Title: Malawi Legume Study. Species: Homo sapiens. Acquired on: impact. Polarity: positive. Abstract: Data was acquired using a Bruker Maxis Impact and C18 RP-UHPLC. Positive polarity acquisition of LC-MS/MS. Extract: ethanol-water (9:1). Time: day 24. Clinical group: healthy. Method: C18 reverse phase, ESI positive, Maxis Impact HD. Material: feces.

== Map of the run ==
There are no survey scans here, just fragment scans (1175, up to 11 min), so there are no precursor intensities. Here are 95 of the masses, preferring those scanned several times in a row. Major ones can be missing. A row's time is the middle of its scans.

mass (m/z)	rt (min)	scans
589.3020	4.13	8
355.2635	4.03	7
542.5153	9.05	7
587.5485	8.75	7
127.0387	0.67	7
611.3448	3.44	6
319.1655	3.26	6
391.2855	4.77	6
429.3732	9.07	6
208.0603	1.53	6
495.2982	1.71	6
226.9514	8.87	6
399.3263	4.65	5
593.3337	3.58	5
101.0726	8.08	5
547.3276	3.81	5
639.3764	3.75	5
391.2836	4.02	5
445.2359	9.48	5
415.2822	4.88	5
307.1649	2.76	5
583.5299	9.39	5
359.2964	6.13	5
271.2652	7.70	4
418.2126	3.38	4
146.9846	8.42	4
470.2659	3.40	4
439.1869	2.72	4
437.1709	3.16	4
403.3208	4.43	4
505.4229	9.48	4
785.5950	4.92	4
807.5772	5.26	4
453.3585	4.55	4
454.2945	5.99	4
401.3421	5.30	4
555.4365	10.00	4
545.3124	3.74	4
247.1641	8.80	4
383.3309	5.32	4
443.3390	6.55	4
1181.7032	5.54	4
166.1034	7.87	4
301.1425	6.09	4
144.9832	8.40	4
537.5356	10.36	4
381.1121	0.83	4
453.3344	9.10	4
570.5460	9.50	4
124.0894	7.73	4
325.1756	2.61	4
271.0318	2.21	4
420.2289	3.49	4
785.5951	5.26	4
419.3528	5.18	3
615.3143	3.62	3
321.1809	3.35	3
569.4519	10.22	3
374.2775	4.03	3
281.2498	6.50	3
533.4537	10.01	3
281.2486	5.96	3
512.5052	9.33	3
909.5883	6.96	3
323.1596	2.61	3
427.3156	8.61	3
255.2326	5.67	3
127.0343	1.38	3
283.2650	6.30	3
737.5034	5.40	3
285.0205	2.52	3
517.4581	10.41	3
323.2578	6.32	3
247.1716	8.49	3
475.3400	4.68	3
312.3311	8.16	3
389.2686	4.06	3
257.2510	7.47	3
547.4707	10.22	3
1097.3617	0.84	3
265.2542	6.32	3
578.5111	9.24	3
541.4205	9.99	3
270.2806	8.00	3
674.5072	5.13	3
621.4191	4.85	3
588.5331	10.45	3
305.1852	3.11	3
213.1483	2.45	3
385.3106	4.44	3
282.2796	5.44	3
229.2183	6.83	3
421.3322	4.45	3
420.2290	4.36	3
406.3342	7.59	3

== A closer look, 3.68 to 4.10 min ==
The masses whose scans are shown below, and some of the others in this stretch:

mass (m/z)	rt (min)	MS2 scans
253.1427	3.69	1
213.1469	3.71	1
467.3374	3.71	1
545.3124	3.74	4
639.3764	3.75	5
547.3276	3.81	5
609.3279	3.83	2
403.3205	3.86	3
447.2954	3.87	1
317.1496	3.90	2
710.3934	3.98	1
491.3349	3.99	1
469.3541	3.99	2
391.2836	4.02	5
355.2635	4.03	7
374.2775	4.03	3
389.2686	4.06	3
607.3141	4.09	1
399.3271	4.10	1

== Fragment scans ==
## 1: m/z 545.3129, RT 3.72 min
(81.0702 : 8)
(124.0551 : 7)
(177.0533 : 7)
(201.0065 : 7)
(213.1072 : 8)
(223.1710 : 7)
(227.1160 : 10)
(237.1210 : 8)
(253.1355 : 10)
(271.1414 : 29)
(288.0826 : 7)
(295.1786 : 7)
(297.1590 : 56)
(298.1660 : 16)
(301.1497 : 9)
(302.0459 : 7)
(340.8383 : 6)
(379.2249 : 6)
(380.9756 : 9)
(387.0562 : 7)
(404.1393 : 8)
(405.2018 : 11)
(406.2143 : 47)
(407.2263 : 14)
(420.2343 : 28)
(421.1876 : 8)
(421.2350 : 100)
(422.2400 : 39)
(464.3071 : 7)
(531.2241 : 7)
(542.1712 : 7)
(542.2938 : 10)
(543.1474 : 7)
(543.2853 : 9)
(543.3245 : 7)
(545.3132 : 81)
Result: Small ions: 81.0702 C6H9+. Formula: undetermined. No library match.

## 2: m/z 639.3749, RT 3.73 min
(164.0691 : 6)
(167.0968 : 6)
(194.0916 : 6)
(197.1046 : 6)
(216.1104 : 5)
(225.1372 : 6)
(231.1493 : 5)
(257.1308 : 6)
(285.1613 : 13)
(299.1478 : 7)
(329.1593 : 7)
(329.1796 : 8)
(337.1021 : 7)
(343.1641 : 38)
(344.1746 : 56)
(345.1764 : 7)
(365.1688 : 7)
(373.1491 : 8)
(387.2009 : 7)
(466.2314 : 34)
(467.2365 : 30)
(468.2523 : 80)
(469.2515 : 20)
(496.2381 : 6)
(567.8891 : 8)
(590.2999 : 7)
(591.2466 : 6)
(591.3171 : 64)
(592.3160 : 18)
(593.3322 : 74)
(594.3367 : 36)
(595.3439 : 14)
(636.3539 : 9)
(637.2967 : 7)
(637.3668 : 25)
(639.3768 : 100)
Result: Likely formula C35H50N4O7 ([M+H]+, ion C35H51N4O7+). (p = 0.75).
Assigned peaks: 194.0916 = C9H12N3O2+; 225.1372 = C15H17N2+; 231.1493 = C14H19N2O+; 257.1308 = C20H17+; 285.1613 = C17H21N2O2+; 329.1796 = C14H25N4O5+; 344.1746 = C22H22N3O+; 365.1688 = C18H25N2O6+; 373.1491 = C18H21N4O5+; 387.2009 = C20H27N4O4+; 466.2314 = C26H32N3O5+; 468.2523 = C26H34N3O5+; 591.3171 = C33H43N4O6+; 593.3322 = C33H45N4O6+ (loss of C2H6O); 639.3768 = C35H51N4O7+ (precursor)

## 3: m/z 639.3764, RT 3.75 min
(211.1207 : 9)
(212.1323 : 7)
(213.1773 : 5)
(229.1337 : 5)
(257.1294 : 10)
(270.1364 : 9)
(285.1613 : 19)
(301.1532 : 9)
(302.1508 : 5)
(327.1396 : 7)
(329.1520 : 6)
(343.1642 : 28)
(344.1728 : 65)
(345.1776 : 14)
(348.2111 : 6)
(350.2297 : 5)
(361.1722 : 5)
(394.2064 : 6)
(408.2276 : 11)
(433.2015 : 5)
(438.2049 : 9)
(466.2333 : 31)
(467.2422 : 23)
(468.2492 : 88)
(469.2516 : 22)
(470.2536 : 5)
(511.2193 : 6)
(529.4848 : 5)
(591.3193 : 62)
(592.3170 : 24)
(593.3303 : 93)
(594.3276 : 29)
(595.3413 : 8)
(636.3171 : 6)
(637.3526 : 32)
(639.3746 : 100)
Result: Likely formula C35H50N4O7 ([M+H]+, ion C35H51N4O7+). (p = 0.75).
Assigned peaks: 229.1337 = C14H17N2O+; 257.1294 = C15H17N2O2+; 285.1613 = C17H21N2O2+; 302.1508 = C16H20N3O3+; 327.1396 = C23H19O2+; 343.1642 = C19H23N2O4+; 348.2111 = C15H30N3O6+; 350.2297 = C15H32N3O6+; 361.1722 = C14H25N4O7+; 408.2276 = C24H30N3O3+; 433.2015 = C27H29O5+; 438.2049 = C24H28N3O5+; 466.2333 = C26H32N3O5+; 467.2422 = C28H35O6+; 468.2492 = C26H34N3O5+; 511.2193 = C26H31N4O7+; 591.3193 = C33H43N4O6+; 593.3303 = C33H45N4O6+ (loss of C2H6O); 595.3413 = C34H47N2O7+ (loss of CH4N2); 639.3746 = C35H51N4O7+ (precursor)

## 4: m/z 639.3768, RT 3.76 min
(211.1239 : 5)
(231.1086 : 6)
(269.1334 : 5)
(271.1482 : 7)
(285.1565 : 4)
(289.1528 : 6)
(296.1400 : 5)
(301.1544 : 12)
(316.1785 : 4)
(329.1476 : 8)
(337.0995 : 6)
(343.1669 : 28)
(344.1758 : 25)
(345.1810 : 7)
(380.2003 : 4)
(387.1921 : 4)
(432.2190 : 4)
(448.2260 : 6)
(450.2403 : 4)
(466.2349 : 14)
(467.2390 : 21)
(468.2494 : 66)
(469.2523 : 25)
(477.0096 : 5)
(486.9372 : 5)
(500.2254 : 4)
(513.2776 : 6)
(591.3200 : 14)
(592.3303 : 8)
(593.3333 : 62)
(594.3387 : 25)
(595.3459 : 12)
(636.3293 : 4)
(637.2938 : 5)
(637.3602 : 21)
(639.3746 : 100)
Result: Likely formula C35H50N4O7 ([M+H]+, ion C35H51N4O7+). (p = 0.88). Likely class: Tetrapyrroles and derivatives.
Assigned peaks: 211.1239 = C14H15N2+; 231.1086 = C8H15N4O4+; 285.1565 = C12H21N4O4+; 296.1400 = C17H18N3O2+; 301.1544 = C17H21N2O3+; 344.1758 = C22H22N3O+; 387.1921 = C21H27N2O5+; 432.2190 = C27H30NO4+; 448.2260 = C26H30N3O4+; 450.2403 = C26H32N3O4+; 466.2349 = C26H32N3O5+; 468.2494 = C26H34N3O5+; 513.2776 = C32H37N2O4+; 591.3200 = C33H43N4O6+; 593.3333 = C33H45N4O6+ (loss of C2H6O); 595.3459 = C33H47N4O6+ (loss of C2H4O); 639.3746 = C35H51N4O7+ (precursor)

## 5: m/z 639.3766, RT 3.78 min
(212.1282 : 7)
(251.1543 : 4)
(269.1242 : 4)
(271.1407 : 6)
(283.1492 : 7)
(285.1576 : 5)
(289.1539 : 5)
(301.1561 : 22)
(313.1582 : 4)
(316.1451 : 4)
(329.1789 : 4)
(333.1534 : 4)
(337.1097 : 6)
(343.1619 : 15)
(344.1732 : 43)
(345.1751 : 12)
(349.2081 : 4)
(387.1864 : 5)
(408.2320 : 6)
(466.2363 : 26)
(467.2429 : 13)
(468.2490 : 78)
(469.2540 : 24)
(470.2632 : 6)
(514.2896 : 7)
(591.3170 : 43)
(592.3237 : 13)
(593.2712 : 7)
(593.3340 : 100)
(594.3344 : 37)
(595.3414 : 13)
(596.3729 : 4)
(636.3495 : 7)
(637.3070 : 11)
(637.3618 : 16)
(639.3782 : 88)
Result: Likely formula C35H50N4O7 ([M+H]+, ion C35H51N4O7+). (p = 0.76).
Assigned peaks: 212.1282 = C11H18NO3+; 251.1543 = C17H19N2+; 269.1242 = C11H17N4O4+; 271.1407 = C11H19N4O4+; 289.1539 = C16H21N2O3+; 301.1561 = C17H21N2O3+; 313.1582 = C23H21O+; 316.1451 = C20H18N3O+; 343.1619 = C14H23N4O6+; 387.1864 = C16H27N4O7+; 466.2363 = C26H32N3O5+; 467.2429 = C28H35O6+; 468.2490 = C26H34N3O5+; 470.2632 = C26H36N3O5+; 514.2896 = C28H40N3O6+; 591.3170 = C33H43N4O6+; 593.3340 = C33H45N4O6+ (loss of C2H6O); 639.3782 = C35H51N4O7+ (precursor)

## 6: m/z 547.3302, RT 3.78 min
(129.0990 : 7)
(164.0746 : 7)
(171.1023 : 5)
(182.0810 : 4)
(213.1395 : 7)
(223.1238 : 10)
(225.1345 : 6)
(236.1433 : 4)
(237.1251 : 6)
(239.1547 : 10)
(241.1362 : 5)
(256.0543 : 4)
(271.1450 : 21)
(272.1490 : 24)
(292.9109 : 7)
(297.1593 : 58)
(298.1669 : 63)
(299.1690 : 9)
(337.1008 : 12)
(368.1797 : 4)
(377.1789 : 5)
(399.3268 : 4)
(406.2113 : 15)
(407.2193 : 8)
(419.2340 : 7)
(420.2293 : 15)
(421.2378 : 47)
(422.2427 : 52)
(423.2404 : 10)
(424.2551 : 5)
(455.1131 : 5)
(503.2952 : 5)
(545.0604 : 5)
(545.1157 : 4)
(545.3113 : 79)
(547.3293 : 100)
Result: Best ion formula, uncertain: C32H43N4O4+. A better scan would help confirm this. (p = 0.57).
Assigned peaks: 171.1023 = C9H15O3+; 182.0810 = C9H12NO3+; 213.1395 = C14H17N2+; 223.1238 = C15H15N2+; 225.1345 = C10H17N4O2+; 236.1433 = C17H18N+; 237.1251 = C12H17N2O3+; 239.1547 = C16H19N2+; 271.1450 = C16H19N2O2+; 297.1593 = C18H21N2O2+; 406.2113 = C24H28N3O3+; 407.2193 = C26H31O4+; 421.2378 = C27H33O4+; 422.2427 = C25H32N3O3+; 547.3293 = C32H43N4O4+ (precursor)

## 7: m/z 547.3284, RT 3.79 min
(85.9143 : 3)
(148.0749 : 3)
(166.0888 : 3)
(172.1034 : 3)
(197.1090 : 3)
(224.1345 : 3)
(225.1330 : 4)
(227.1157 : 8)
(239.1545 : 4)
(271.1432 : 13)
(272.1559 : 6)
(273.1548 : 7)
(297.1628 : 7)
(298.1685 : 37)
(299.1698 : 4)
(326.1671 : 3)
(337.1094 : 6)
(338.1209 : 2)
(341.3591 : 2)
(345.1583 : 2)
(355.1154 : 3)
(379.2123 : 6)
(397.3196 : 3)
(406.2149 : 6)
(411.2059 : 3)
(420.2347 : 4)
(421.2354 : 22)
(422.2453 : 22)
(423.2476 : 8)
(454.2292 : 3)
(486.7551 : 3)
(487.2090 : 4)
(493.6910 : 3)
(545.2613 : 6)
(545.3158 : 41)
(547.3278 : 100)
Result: Best ion formula, uncertain: C32H43N4O4+. (p = 0.70). Likely class: Tetrapyrroles and derivatives. A better scan would help confirm this.
Assigned peaks: 148.0749 = C9H10NO+; 197.1090 = C13H13N2+; 225.1330 = C10H17N4O2+; 239.1545 = C16H19N2+; 271.1432 = C16H19N2O2+; 273.1548 = C11H21N4O4+; 297.1628 = C23H21+; 379.2123 = C22H27N4O2+; 411.2059 = C22H27N4O4+; 420.2347 = C30H30NO+; 421.2354 = C27H33O4+; 547.3278 = C32H43N4O4+ (precursor)

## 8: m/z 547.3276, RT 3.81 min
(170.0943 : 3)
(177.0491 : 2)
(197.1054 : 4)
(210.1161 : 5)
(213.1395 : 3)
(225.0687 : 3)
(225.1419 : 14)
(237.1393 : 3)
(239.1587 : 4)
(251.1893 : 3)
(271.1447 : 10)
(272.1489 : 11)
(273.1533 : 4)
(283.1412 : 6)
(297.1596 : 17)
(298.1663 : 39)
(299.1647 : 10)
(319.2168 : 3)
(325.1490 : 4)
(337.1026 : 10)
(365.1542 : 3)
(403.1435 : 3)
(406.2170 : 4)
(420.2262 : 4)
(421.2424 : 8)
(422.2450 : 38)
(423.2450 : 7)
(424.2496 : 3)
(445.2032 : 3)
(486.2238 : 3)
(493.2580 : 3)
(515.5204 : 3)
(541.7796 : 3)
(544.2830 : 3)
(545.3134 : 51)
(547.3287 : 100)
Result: Best ion formula, uncertain: C32H43N4O4+. A better scan would help confirm this. (p = 0.60).
Assigned peaks: 213.1395 = C14H17N2+; 237.1393 = C16H17N2+; 271.1447 = C16H19N2O2+; 283.1412 = C12H19N4O4+; 297.1596 = C18H21N2O2+; 299.1647 = C19H23O3+; 319.2168 = C22H27N2+; 406.2170 = C29H28NO+; 420.2262 = C25H30N3O3+; 423.2450 = C29H31N2O+; 547.3287 = C32H43N4O4+ (precursor)

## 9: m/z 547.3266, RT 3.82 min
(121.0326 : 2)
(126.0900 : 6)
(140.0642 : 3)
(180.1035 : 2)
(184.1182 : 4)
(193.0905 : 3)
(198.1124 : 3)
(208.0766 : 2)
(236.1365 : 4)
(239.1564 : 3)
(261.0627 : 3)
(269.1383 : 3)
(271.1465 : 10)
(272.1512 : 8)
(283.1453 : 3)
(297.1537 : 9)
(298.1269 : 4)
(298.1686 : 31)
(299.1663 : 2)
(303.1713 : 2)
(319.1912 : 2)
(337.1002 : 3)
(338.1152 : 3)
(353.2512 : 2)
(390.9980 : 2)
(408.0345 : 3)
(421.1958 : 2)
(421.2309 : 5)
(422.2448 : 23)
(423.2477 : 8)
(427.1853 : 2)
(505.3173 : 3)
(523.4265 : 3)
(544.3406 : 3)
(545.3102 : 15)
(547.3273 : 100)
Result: Best ion formula, uncertain: C32H43N4O4+. A better scan would help confirm this. (p = 0.60).
Assigned peaks: 198.1124 = C10H16NO3+; 208.0766 = C14H10NO+; 261.0627 = C11H9N4O4+; 269.1383 = C15H17N4O+; 271.1465 = C21H19+; 283.1453 = C17H19N2O2+; 297.1537 = C13H21N4O4+; 303.1713 = C17H23N2O3+; 338.1152 = C18H16N3O4+; 421.2309 = C29H29N2O+; 505.3173 = C30H41N4O3+ (loss of C2H2O); 547.3273 = C32H43N4O4+ (precursor)

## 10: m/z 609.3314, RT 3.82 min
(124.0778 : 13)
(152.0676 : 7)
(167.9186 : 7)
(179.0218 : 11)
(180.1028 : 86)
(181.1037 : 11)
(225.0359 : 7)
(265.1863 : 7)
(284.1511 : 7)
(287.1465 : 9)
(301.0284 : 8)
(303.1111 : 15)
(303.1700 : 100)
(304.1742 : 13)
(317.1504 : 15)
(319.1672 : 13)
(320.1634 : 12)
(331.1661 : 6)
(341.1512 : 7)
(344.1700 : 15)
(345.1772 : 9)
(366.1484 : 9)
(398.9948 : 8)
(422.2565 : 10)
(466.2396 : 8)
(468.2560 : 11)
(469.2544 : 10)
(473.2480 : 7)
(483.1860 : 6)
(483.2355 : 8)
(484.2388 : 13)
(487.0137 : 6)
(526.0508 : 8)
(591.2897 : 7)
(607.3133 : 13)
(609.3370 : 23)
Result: Best ion formula, uncertain: C33H45N4O7+. A better scan would help confirm this. (p = 0.67).
Assigned peaks: 152.0676 = C3H10N3O4+; 180.1028 = C10H14NO2+; 265.1863 = C10H25N4O4+; 284.1511 = C14H22NO5+; 303.1700 = C17H23N2O3+; 317.1504 = C17H21N2O4+; 320.1634 = C21H22NO2+; 331.1661 = C18H23N2O4+; 344.1700 = C16H26NO7+; 345.1772 = C14H25N4O6+; 466.2396 = C31H32NO3+; 468.2560 = C31H34NO3+; 483.1860 = C24H27N4O7+; 483.2355 = C28H35O7+
Ranked candidates for C33H44N4O7 [M+H]+: CCC1=C(C)C(Cc2[nH]c(Cc3[nH]c(CC4NC(=O)C(C)=C4CCO)c(C)c3CCC(=O)O)c(CCC(=O)O)c2C)NC1=O, p=12%; other, p=88%

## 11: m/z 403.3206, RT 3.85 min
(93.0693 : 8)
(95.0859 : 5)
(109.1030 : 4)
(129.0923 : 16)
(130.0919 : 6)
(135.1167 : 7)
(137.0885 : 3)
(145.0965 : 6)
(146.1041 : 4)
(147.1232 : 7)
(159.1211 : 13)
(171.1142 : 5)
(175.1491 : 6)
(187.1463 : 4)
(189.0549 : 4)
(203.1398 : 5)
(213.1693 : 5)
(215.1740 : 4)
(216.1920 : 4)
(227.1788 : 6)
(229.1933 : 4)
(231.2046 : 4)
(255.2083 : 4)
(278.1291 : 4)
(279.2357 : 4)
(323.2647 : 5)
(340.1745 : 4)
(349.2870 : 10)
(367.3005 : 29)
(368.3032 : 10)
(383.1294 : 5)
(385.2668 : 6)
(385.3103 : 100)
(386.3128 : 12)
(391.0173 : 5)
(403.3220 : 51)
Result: Likely formula C26H42O3 ([M+H]+, ion C26H43O3+). (p = 0.71).
Assigned peaks: 93.0693 = C7H9+; 95.0859 = C7H11+; 129.0923 = C7H13O2+; 135.1167 = C10H15+; 175.1491 = C13H19+; 227.1788 = C17H23+; 349.2870 = C26H37+ (loss of 3 H2O); 367.3005 = C26H39O+ (loss of 2 H2O); 385.3103 = C26H41O2+ (loss of H2O); 403.3220 = C26H43O3+ (precursor)
Ranked candidates for C26H42O3 [M+H]+: CC(CCCC(C)(C)O)C1CCC2C(=CC=C3CC(O)CCC3=O)CCCC21C, p=14%; other, p=86%

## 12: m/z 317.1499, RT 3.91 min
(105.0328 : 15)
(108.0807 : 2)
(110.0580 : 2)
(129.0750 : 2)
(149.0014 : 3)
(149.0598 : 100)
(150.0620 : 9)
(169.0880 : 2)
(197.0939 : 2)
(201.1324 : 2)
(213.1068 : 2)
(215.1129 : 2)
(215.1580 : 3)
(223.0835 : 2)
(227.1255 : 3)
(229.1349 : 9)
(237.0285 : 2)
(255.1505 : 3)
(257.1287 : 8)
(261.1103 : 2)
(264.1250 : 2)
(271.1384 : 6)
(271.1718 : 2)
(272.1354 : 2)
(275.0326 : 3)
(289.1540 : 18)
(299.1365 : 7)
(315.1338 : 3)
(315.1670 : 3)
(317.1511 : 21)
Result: Likely formula C17H20N2O4 ([M+H]+, ion C17H21N2O4+). (p = 0.78).
Assigned peaks: 105.0328 = C7H5O+; 149.0598 = C9H9O2+; 229.1349 = C14H17N2O+ (loss of C3H4O3); 257.1287 = C15H17N2O2+ (loss of C2H4O2); 289.1540 = C16H21N2O3+ (loss of CO); 317.1511 = C17H21N2O4+ (precursor)

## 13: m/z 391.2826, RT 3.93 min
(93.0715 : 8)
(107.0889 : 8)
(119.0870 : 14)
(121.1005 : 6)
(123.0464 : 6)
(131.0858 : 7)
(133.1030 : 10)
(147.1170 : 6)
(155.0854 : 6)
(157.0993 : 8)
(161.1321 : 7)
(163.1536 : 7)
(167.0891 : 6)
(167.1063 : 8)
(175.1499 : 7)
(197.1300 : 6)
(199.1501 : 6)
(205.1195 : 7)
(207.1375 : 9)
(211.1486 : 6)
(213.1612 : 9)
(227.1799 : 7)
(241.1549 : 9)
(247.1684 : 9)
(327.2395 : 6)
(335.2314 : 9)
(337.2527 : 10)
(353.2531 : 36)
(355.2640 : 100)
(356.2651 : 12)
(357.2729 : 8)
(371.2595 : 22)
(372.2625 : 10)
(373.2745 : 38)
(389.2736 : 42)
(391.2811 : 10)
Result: Ion formula C24H39O4+; adduct and structure open. (p = 0.97). Likely class: Steroids and steroid derivatives. A better scan would help confirm this.
Assigned peaks: 121.1005 = C9H13+; 131.0858 = C10H11+; 147.1170 = C11H15+; 155.0854 = C12H11+; 161.1321 = C12H17+; 167.1063 = C10H15O2+; 207.1375 = C13H19O2+; 211.1486 = C16H19+; 227.1799 = C17H23+; 247.1684 = C16H23O2+; 337.2527 = C24H33O+ (loss of 3 H2O); 355.2640 = C24H35O2+ (loss of 2 H2O); 373.2745 = C24H37O3+ (loss of H2O)
Ranked candidates for C24H38O4 [M+H]+: 3a,7k-chenodeoxy-cholic-acid, CC(CCC(=O)O)C1CCC2C3C(=O)CC4CC(O)CCC4(C)C3CCC12C, p=9%; CC(CCC(=O)O)C1CCC2C3CC(=O)C4CC(O)CCC4(C)C3CCC12C, p=6%; 3beta-Hydroxy-11-oxo-5beta-cholan-24-oic Acid, CC(CCC(=O)O)C1CCC2C3CCC4CC(O)CCC4(C)C3C(=O)CC12C, p=3%; other, p=82%

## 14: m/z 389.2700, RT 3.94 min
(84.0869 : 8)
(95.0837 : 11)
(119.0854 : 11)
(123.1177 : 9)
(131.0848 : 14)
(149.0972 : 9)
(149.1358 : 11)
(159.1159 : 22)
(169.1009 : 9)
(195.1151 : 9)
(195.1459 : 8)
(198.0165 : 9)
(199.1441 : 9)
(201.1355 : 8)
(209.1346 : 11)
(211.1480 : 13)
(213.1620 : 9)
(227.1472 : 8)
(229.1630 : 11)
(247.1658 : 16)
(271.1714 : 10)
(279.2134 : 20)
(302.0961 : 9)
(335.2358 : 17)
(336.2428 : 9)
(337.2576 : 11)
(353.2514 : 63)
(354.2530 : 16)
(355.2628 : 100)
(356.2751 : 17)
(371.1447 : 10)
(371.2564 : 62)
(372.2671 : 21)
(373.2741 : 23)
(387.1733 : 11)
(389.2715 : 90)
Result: Ion formula C24H37O4+; adduct and structure open.

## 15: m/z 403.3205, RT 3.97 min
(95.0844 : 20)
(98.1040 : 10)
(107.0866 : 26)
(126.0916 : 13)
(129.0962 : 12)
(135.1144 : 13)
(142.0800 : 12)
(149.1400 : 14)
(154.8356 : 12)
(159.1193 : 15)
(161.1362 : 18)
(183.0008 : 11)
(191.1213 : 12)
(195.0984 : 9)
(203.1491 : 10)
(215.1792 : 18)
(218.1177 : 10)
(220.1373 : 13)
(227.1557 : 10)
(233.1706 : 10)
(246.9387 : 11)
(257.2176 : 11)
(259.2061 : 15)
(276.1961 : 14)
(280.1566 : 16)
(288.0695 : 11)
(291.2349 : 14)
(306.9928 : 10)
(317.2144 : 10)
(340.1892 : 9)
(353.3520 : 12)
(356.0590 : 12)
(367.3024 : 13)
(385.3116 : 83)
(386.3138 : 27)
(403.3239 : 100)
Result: Ion formula C26H43O3+; adduct and structure open.

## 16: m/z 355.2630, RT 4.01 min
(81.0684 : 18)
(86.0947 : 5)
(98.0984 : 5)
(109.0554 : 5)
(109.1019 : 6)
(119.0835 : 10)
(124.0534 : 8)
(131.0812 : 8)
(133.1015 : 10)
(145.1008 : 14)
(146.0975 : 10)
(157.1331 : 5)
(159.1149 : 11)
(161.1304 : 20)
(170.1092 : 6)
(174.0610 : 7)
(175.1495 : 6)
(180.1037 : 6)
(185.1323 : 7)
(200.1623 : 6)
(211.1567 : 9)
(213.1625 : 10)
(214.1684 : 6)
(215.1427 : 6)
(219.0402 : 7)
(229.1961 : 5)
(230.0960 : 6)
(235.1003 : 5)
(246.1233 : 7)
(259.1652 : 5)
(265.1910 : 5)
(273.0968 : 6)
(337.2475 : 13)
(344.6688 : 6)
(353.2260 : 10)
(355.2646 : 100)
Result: Small ions: 146.0975 C10H12N+, 133.1015 C10H13+, 131.0812 C5H11N2O2+, 109.1019 C8H13+. Formula: undetermined. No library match.

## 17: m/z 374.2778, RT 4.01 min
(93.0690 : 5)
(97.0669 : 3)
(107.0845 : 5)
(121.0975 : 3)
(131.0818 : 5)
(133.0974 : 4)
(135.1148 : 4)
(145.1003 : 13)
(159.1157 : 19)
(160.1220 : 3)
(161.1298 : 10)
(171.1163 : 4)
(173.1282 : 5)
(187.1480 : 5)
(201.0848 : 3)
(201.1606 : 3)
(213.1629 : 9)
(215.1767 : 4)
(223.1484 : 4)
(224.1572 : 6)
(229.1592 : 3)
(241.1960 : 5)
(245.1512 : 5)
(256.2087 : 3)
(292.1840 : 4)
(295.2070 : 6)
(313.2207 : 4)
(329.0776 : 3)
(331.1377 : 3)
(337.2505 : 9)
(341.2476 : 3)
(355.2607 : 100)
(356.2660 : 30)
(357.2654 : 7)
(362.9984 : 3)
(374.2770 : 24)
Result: Tentative formulas, best first: C22H36N3O2+ 0.18. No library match.

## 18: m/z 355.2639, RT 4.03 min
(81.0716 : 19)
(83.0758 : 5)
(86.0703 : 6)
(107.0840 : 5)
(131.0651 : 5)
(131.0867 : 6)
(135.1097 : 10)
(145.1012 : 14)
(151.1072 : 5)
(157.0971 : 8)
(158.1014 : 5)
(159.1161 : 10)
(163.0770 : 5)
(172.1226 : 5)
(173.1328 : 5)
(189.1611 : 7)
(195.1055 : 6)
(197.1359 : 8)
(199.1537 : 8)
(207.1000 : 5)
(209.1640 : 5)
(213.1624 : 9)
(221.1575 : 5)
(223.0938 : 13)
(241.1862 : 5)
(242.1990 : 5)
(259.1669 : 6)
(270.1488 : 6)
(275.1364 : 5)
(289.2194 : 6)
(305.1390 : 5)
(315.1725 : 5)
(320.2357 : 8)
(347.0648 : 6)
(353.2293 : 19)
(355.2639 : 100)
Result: Best ion formula, uncertain: C24H35O2+.

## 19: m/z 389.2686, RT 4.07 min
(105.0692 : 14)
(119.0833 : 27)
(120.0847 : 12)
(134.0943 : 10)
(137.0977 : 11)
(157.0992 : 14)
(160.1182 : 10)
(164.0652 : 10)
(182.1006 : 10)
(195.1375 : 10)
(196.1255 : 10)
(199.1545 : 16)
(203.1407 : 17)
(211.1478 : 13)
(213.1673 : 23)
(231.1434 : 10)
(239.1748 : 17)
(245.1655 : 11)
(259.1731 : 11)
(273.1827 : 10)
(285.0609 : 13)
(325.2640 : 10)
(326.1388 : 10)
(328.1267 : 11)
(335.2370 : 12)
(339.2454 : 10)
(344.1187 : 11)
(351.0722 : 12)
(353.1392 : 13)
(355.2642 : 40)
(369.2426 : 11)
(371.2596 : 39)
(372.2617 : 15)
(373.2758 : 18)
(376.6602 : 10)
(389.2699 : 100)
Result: Ion formula C24H37O4+; adduct and structure open.

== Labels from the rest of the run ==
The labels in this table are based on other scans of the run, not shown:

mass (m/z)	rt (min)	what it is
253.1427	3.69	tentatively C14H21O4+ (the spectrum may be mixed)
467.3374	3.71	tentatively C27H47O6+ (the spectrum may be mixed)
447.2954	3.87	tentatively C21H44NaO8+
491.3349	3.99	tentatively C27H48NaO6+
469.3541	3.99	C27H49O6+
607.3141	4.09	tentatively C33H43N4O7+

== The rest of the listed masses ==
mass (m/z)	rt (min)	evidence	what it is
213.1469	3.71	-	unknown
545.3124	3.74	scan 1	unknown
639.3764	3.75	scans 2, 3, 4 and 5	probably C35H50N4O7 [M+H]+
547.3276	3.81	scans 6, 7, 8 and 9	tentatively C32H43N4O4+
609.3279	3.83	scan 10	tentatively C33H45N4O7+
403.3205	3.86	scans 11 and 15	probably C26H42O3 [M+H]+
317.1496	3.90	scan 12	probably C17H20N2O4 [M+H]+
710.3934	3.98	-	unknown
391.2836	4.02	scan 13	probably C24H39O4+
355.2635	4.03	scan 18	tentatively C24H35O2+
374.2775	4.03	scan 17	unknown
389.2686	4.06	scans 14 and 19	probably C24H37O4+
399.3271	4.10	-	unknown